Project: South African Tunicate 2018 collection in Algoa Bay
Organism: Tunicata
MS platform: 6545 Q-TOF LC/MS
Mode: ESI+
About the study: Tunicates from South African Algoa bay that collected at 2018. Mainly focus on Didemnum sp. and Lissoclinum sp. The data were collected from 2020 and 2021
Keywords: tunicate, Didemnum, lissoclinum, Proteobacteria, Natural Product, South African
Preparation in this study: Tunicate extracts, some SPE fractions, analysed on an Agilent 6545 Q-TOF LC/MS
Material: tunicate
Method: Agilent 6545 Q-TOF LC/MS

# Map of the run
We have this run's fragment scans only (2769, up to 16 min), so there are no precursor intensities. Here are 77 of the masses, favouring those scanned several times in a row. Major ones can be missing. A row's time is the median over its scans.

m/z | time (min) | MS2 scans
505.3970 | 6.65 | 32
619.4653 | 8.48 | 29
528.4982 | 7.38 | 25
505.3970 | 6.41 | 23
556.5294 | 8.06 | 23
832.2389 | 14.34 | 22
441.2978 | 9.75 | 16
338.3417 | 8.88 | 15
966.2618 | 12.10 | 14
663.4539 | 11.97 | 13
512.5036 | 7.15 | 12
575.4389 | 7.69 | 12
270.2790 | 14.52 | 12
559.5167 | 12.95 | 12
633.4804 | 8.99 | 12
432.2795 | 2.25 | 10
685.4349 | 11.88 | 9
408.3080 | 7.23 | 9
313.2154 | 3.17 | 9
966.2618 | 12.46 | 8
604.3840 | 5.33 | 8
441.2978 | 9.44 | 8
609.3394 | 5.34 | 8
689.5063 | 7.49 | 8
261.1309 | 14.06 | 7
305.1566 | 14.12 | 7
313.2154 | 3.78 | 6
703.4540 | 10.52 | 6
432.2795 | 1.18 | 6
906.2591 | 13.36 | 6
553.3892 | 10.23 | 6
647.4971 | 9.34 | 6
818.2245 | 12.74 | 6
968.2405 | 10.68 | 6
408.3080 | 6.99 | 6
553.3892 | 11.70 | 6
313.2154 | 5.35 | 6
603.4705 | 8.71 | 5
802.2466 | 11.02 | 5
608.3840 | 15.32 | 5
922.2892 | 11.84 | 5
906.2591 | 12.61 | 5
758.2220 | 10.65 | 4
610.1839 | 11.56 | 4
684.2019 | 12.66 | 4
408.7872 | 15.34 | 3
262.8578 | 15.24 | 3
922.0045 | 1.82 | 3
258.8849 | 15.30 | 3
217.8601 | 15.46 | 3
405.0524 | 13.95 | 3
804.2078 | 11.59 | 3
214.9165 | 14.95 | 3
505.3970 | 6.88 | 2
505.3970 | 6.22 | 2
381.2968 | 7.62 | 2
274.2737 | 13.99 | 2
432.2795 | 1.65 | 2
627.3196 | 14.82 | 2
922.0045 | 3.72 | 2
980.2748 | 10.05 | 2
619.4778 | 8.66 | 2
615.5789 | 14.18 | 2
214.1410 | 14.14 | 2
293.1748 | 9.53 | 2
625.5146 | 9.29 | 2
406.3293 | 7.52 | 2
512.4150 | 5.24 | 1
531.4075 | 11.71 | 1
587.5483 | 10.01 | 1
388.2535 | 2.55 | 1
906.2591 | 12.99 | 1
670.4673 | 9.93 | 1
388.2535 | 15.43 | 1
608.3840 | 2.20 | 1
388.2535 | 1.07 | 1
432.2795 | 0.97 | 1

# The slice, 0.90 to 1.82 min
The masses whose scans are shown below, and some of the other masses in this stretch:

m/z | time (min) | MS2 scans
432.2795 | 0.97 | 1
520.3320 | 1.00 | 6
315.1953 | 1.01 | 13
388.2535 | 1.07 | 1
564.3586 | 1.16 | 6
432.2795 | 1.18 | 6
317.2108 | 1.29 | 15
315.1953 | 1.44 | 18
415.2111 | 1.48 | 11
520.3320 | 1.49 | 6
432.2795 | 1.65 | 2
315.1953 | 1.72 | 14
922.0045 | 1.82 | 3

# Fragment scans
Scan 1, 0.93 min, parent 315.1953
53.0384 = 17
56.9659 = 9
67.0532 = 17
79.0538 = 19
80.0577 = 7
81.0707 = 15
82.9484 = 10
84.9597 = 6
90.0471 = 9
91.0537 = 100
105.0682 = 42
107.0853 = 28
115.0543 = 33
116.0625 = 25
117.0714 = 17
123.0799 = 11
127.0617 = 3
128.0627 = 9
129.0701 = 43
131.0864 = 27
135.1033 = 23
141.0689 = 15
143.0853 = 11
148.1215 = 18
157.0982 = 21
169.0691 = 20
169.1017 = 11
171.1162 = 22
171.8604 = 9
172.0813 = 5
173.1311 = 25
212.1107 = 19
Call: Composition C20H27O3+; not identified further.
Fragment ions:
  171.1162 C13H15+
  169.1017 C13H13+
  143.0853 C11H11+
  141.0689 C11H9+
  131.0864 C10H11+
  129.0701 C10H9+
  123.0799 C8H11O+
  116.0625 C9H8+•
  115.0543 C9H7+
  107.0853 C8H11+
  91.0537 C7H7+
  81.0707 C6H9+
  79.0538 C6H7+
  67.0532 C5H7+
  53.0384 C4H5+

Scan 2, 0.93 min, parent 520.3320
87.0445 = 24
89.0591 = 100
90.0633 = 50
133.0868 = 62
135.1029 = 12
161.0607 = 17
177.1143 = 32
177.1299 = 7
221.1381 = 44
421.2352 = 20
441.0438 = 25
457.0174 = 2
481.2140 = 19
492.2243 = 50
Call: Composition C22H50NO12+; not identified further. Class: Organooxygen compounds.
Fragment ions:
  221.1381 C10H21O5+
  177.1143 C11H15NO+•
  133.0868 C6H13O3+
  89.0591 C4H9O2+
  87.0445 C4H7O2+

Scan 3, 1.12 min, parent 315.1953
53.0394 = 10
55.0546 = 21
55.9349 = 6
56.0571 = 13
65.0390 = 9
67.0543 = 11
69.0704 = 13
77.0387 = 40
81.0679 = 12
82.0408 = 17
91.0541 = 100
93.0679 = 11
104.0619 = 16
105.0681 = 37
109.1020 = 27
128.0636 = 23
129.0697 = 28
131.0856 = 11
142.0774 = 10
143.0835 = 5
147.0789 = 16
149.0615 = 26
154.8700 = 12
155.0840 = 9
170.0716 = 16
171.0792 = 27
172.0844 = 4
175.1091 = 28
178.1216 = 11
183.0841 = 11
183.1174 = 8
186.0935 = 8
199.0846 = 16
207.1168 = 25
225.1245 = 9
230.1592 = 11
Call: Composition C20H27O3+; not identified further.
Fragment ions:
  183.1174 C14H15+
  170.0716 C12H10O+•
  131.0856 C10H11+
  129.0697 C10H9+
  109.1020 C8H13+
  104.0619 C8H8+•
  91.0541 C7H7+
  77.0387 C6H5+
  69.0704 C5H9+
  67.0543 C5H7+
  65.0390 C5H5+
  55.0546 C4H7+
  53.0394 C4H5+

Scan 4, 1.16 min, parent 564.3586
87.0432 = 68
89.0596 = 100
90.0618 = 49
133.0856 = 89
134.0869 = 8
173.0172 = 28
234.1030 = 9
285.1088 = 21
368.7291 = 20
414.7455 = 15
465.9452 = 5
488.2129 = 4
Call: Composition C24H54NO13+; not identified further.
Fragment ions:
  133.0856 C6H13O3+
  89.0596 C4H9O2+
  87.0432 C4H7O2+

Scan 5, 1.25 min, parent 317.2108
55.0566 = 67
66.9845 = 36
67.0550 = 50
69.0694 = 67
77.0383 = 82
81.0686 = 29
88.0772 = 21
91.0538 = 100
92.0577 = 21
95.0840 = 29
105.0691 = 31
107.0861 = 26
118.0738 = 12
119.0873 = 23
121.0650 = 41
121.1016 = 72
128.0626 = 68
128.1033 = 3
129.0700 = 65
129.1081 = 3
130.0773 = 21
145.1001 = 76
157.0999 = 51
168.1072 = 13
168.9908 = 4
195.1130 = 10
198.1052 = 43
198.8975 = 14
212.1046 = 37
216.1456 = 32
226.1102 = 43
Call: Composition C20H29O3+; not identified further.
Fragment ions:
  145.1001 C11H13+
  130.0773 C10H10+•
  129.0700 C10H9+
  128.0626 C10H8+•
  121.1016 C9H13+
  121.0650 C8H9O+
  107.0861 C8H11+
  105.0691 C8H9+
  91.0538 C7H7+
  77.0383 C6H5+
  69.0694 C5H9+
  67.0550 C5H7+

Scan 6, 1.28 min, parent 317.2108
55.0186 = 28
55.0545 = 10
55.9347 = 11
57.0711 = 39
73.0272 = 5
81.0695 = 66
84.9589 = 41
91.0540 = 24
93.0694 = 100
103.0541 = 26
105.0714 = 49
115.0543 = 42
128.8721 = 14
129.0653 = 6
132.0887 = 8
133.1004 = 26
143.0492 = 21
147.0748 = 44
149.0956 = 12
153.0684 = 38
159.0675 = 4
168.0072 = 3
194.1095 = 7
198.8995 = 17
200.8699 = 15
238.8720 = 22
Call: Composition C20H29O3+; not identified further.
Fragment ions:
  149.0956 C10H13O+
  143.0492 C10H7O+
  133.1004 C10H13+
  115.0543 C9H7+
  103.0541 C8H7+
  93.0694 C7H9+
  91.0540 C7H7+
  81.0695 C6H9+
  55.0545 C4H7+
  55.0186 C3H3O+

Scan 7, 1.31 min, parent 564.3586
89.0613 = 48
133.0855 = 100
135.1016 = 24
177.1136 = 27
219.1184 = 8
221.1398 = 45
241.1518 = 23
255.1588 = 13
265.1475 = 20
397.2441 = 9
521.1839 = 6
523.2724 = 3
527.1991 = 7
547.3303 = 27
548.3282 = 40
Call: Composition C24H54NO13+; not identified further.
Fragment ions:
  548.3282 C23H50NO13+ (loss of CH4)
  547.3303 C24H51O13+ (loss of NH3)
  255.1588 C14H23O4+
  221.1398 C13H19NO2+•
  135.1016 C6H15O3+
  133.0855 C6H13O3+

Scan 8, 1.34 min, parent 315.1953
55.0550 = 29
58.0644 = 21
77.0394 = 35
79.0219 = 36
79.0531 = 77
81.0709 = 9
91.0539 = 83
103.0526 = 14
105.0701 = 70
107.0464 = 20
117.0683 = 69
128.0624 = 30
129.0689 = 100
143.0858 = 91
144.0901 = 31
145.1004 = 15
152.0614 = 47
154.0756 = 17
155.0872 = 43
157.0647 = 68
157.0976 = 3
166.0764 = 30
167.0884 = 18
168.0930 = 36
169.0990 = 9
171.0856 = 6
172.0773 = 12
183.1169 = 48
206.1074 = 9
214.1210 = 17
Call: Composition C20H27O3+; not identified further.
Fragment ions:
  183.1169 C14H15+
  168.0930 C13H12+•
  157.0647 C11H9O+
  152.0614 C12H8+•
  145.1004 C11H13+
  143.0858 C11H11+
  129.0689 C10H9+
  128.0624 C10H8+•
  105.0701 C8H9+
  91.0539 C7H7+
  77.0394 C6H5+
  55.0550 C4H7+

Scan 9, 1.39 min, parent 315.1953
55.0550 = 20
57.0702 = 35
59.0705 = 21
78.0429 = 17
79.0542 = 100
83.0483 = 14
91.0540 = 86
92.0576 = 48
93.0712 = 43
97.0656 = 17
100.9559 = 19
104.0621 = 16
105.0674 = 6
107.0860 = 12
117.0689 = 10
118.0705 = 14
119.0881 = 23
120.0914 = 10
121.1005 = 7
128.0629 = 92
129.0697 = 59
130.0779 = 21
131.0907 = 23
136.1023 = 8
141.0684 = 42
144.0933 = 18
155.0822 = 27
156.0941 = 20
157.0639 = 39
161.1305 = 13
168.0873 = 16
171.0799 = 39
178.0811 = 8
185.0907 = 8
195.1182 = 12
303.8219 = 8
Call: Composition C20H27O3+; not identified further.
Fragment ions:
  171.0799 C12H11O+
  157.0639 C11H9O+
  156.0941 C12H12+•
  144.0933 C11H12+•
  130.0779 C10H10+•
  129.0697 C10H9+
  128.0629 C10H8+•
  121.1005 C9H13+
  117.0689 C9H9+
  107.0860 C8H11+
  104.0621 C8H8+•
  97.0656 C6H9O+
  91.0540 C7H7+
  83.0483 C5H7O+
  79.0542 C6H7+
  57.0702 C4H9+
  55.0550 C4H7+
Structure candidates for C20H26O3 [M+H]+, most likely first:
  C#CC1(O)CCC2C3CCC4=CC(=O)CCC4(O)C3CCC21C, p=0.18
  other, p=0.82

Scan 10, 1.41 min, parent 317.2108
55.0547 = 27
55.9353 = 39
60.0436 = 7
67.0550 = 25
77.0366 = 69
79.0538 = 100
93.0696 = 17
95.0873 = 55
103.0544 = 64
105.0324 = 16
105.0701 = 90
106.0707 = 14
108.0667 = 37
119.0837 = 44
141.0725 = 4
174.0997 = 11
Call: Composition C20H29O3+; not identified further.
Fragment ions:
  105.0701 C8H9+
  103.0544 C8H7+
  93.0696 C7H9+
  79.0538 C6H7+
  67.0550 C5H7+
  55.0547 C4H7+
Structure candidates, most likely first:
  PGI2, CCCCCC(O)C=CC1C(O)CC2OC(=CCCCC(=O)O)CC21 as [M+H-2H2O]+, p=0.24
  Flexibilide, C=C1C(=O)OC2CC1CCC1(C)OC1CCC(C)=CCCC2(C)O as [M+H-H2O]+, p=0.07
  CC=C(C=O)CCC1(C)C(C)CCC23COC(=O)C2=CCCC31 as [M+H]+, p=0.07
  other, p=0.62

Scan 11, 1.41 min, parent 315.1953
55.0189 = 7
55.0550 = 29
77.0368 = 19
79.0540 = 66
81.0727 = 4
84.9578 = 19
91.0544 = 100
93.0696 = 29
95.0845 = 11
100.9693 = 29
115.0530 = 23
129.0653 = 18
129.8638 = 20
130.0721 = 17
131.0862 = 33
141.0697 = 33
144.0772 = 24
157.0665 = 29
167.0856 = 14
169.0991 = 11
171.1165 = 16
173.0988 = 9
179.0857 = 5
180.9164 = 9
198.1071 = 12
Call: Composition C20H27O3+; not identified further.
Fragment ions:
  171.1165 C13H15+
  167.0856 C13H11+
  141.0697 C11H9+
  131.0862 C10H11+
  95.0845 C7H11+
  93.0696 C7H9+
  91.0544 C7H7+
  79.0540 C6H7+
  55.0550 C4H7+

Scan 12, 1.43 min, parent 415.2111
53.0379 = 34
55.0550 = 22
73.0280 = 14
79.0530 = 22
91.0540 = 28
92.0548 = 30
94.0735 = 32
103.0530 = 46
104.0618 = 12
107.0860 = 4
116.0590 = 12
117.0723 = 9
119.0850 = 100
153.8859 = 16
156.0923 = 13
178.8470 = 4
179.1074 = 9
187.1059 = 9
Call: Composition C24H31O6+; not identified further.
Fragment ions:
  179.1074 C11H15O2+
  156.0923 C12H12+•
  119.0850 C9H11+
  104.0618 C8H8+•
  91.0540 C7H7+
  73.0280 C3H5O2+
  55.0550 C4H7+
  53.0379 C4H5+
Structure candidates, most likely first:
  Schizandrin, COc1cc2c(c(OC)c1OC)-c1c(cc(OC)c(OC)c1OC)CC(C)(O)C(C)C2 as [M+H-H2O]+, p=0.17
  Dimethyldibenzylidene sorbitol, Cc1ccc(C2OC3COC(c4ccc(C)c(C)c4)OC3C(C(O)CO)O2)cc1C as [M+H]+, p=0.06
  CCc1ccc(C2OC3COC(c4ccc(CC)cc4)OC3C(C(O)CO)O2)cc1 as [M+H]+, p=0.05
  other, p=0.72

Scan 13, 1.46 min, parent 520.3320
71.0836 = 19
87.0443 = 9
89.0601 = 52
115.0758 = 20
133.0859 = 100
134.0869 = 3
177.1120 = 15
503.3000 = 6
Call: Formula C22H46O12, ion [M+NH4]+. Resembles undecaethylene glycol (C(COCCOCCO)OCCOCCOCCOCCOCCOCCOCCOCCO) but not peak for peak; possibly an isomer. Belongs to Organic oxygen compounds / Organooxygen compounds.
Fragment ions:
  177.1120 C8H17O4+
  133.0859 C6H13O3+
  89.0601 C4H9O2+
  87.0443 C4H7O2+

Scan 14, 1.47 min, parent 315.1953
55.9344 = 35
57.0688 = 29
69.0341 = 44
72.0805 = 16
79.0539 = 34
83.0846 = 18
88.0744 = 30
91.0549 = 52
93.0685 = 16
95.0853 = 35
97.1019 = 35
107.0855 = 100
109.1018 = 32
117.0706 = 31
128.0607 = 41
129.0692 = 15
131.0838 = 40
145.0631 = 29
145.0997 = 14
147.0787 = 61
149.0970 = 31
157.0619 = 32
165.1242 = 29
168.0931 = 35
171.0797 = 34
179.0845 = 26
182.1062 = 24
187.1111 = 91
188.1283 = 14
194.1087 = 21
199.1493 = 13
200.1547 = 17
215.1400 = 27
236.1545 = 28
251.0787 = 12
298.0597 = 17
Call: Likely formula C20H26O3 ([M+H]+, ion C20H27O3+).
Fragment ions:
  236.1545 C18H20+•
  194.1087 C15H14+•
  187.1111 C13H15O+
  171.0797 C12H11O+
  168.0931 C13H12+•
  149.0970 C10H13O+
  129.0692 C10H9+
  117.0706 C9H9+
  109.1018 C8H13+
  107.0855 C8H11+
  97.1019 C7H13+
  95.0853 C7H11+
  91.0549 C7H7+
  83.0846 C6H11+
  79.0539 C6H7+
  69.0341 C4H5O+
Structure candidates for C20H26O3 [M+H]+, most likely first:
  CC(C)c1ccc2c(c1)C(=O)CC1C(C)(C(=O)O)CCCC21C, p=0.40
  other, p=0.60

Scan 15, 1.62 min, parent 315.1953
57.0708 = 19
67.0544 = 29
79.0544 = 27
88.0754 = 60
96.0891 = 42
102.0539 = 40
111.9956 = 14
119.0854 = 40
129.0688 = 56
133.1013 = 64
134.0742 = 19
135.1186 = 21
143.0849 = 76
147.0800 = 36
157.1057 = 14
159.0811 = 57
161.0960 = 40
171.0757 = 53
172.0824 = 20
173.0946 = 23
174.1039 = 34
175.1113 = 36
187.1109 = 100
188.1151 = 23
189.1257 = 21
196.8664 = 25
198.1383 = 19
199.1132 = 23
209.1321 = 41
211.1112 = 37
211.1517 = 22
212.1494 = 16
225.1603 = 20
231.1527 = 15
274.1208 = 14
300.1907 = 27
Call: Composition C20H27O3+; not identified further.
Fragment ions:
  211.1112 C15H15O+
  209.1321 C16H17+
  187.1109 C13H15O+
  175.1113 C12H15O+
  174.1039 C12H14O+•
  161.0960 C11H13O+
  159.0811 C11H11O+
  147.0800 C10H11O+
  143.0849 C11H11+
  133.1013 C10H13+
  129.0688 C10H9+
  119.0854 C9H11+
  79.0544 C6H7+
  67.0544 C5H7+
  57.0708 C4H9+
Structure candidates for C20H26O3 [M+H]+, most likely first:
  CC(C)c1ccc2c(c1)C(=O)CC1C(C)(C(=O)O)CCCC21C, p=0.10
  3,4-Seco-Sonderianic Acid, C=Cc1c(C)c(O)cc2c1CCC(C(=C)C)C2(C)CCC(=O)O, p=0.04
  other, p=0.86

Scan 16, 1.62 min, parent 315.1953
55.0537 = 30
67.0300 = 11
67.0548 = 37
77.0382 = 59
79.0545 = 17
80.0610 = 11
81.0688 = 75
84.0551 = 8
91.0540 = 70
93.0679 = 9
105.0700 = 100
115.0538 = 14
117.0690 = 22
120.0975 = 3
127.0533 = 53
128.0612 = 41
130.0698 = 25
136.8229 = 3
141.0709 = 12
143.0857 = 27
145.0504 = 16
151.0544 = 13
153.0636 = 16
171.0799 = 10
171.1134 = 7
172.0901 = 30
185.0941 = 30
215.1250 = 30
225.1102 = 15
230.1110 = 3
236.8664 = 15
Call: Composition C20H27O3+; not identified further.
Fragment ions:
  171.0799 C12H11O+
  151.0544 C12H7+
  143.0857 C11H11+
  128.0612 C10H8+•
  127.0533 C10H7+
  117.0690 C9H9+
  115.0538 C9H7+
  105.0700 C8H9+
  91.0540 C7H7+
  79.0545 C6H7+
  77.0382 C6H5+
  67.0548 C5H7+
  55.0537 C4H7+

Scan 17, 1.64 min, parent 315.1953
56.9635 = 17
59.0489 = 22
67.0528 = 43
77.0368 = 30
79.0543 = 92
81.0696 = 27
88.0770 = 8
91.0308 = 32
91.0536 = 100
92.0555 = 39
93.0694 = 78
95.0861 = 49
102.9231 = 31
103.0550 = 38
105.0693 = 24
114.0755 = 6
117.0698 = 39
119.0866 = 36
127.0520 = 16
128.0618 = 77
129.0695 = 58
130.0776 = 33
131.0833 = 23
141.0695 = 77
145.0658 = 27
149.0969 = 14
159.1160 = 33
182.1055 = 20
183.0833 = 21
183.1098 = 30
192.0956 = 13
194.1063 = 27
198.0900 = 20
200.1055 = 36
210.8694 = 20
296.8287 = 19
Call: Composition C20H27O3+; not identified further.
Fragment ions:
  159.1160 C12H15+
  149.0969 C10H13O+
  141.0695 C11H9+
  130.0776 C10H10+•
  129.0695 C10H9+
  128.0618 C10H8+•
  117.0698 C9H9+
  105.0693 C8H9+
  103.0550 C8H7+
  95.0861 C7H11+
  93.0694 C7H9+
  91.0536 C7H7+
  81.0696 C6H9+
  79.0543 C6H7+
  59.0489 C3H7O+

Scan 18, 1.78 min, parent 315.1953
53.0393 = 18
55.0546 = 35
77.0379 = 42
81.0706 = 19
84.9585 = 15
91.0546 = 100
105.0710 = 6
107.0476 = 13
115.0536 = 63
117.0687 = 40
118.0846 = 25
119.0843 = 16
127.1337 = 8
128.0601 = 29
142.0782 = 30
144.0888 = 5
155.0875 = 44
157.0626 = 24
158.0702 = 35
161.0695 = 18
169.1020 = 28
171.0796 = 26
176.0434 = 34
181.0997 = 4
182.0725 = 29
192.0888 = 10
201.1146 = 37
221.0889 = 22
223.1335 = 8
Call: Composition C20H27O3+; not identified further.
Fragment ions:
  223.1335 C13H19O3+ (loss of C7H8)
  182.0725 C13H10O+•
  171.0796 C12H11O+
  169.1020 C13H13+
  142.0782 C11H10+•
  115.0536 C9H7+
  91.0546 C7H7+
  81.0706 C6H9+
  77.0379 C6H5+
  55.0546 C4H7+
  53.0393 C4H5+

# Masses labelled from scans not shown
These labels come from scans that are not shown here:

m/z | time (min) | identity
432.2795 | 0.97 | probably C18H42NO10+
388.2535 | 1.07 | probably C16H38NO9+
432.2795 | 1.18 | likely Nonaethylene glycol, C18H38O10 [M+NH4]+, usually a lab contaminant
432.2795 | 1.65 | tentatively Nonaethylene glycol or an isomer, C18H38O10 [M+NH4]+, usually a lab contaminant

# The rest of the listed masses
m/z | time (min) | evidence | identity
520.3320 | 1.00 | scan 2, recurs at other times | C22H50NO12+ (perhaps background, or a peak's tail)
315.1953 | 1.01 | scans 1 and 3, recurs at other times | C20H27O3+ (perhaps background, or a peak's tail)
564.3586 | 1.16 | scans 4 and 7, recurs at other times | C24H54NO13+ (perhaps background, or a peak's tail)
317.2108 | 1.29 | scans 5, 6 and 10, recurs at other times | C20H29O3+ (perhaps background, or a peak's tail)
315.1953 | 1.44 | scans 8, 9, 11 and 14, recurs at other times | probably C20H26O3 [M+H]+ (perhaps background, or a peak's tail)
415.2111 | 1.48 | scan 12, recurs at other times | C24H31O6+ (perhaps background, or a peak's tail)
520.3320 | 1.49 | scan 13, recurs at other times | tentatively undecaethylene glycol or an isomer, C22H46O12 [M+NH4]+, usually a lab contaminant (perhaps background, or a peak's tail)
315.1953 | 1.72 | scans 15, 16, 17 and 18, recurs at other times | C20H27O3+ (perhaps background, or a peak's tail)
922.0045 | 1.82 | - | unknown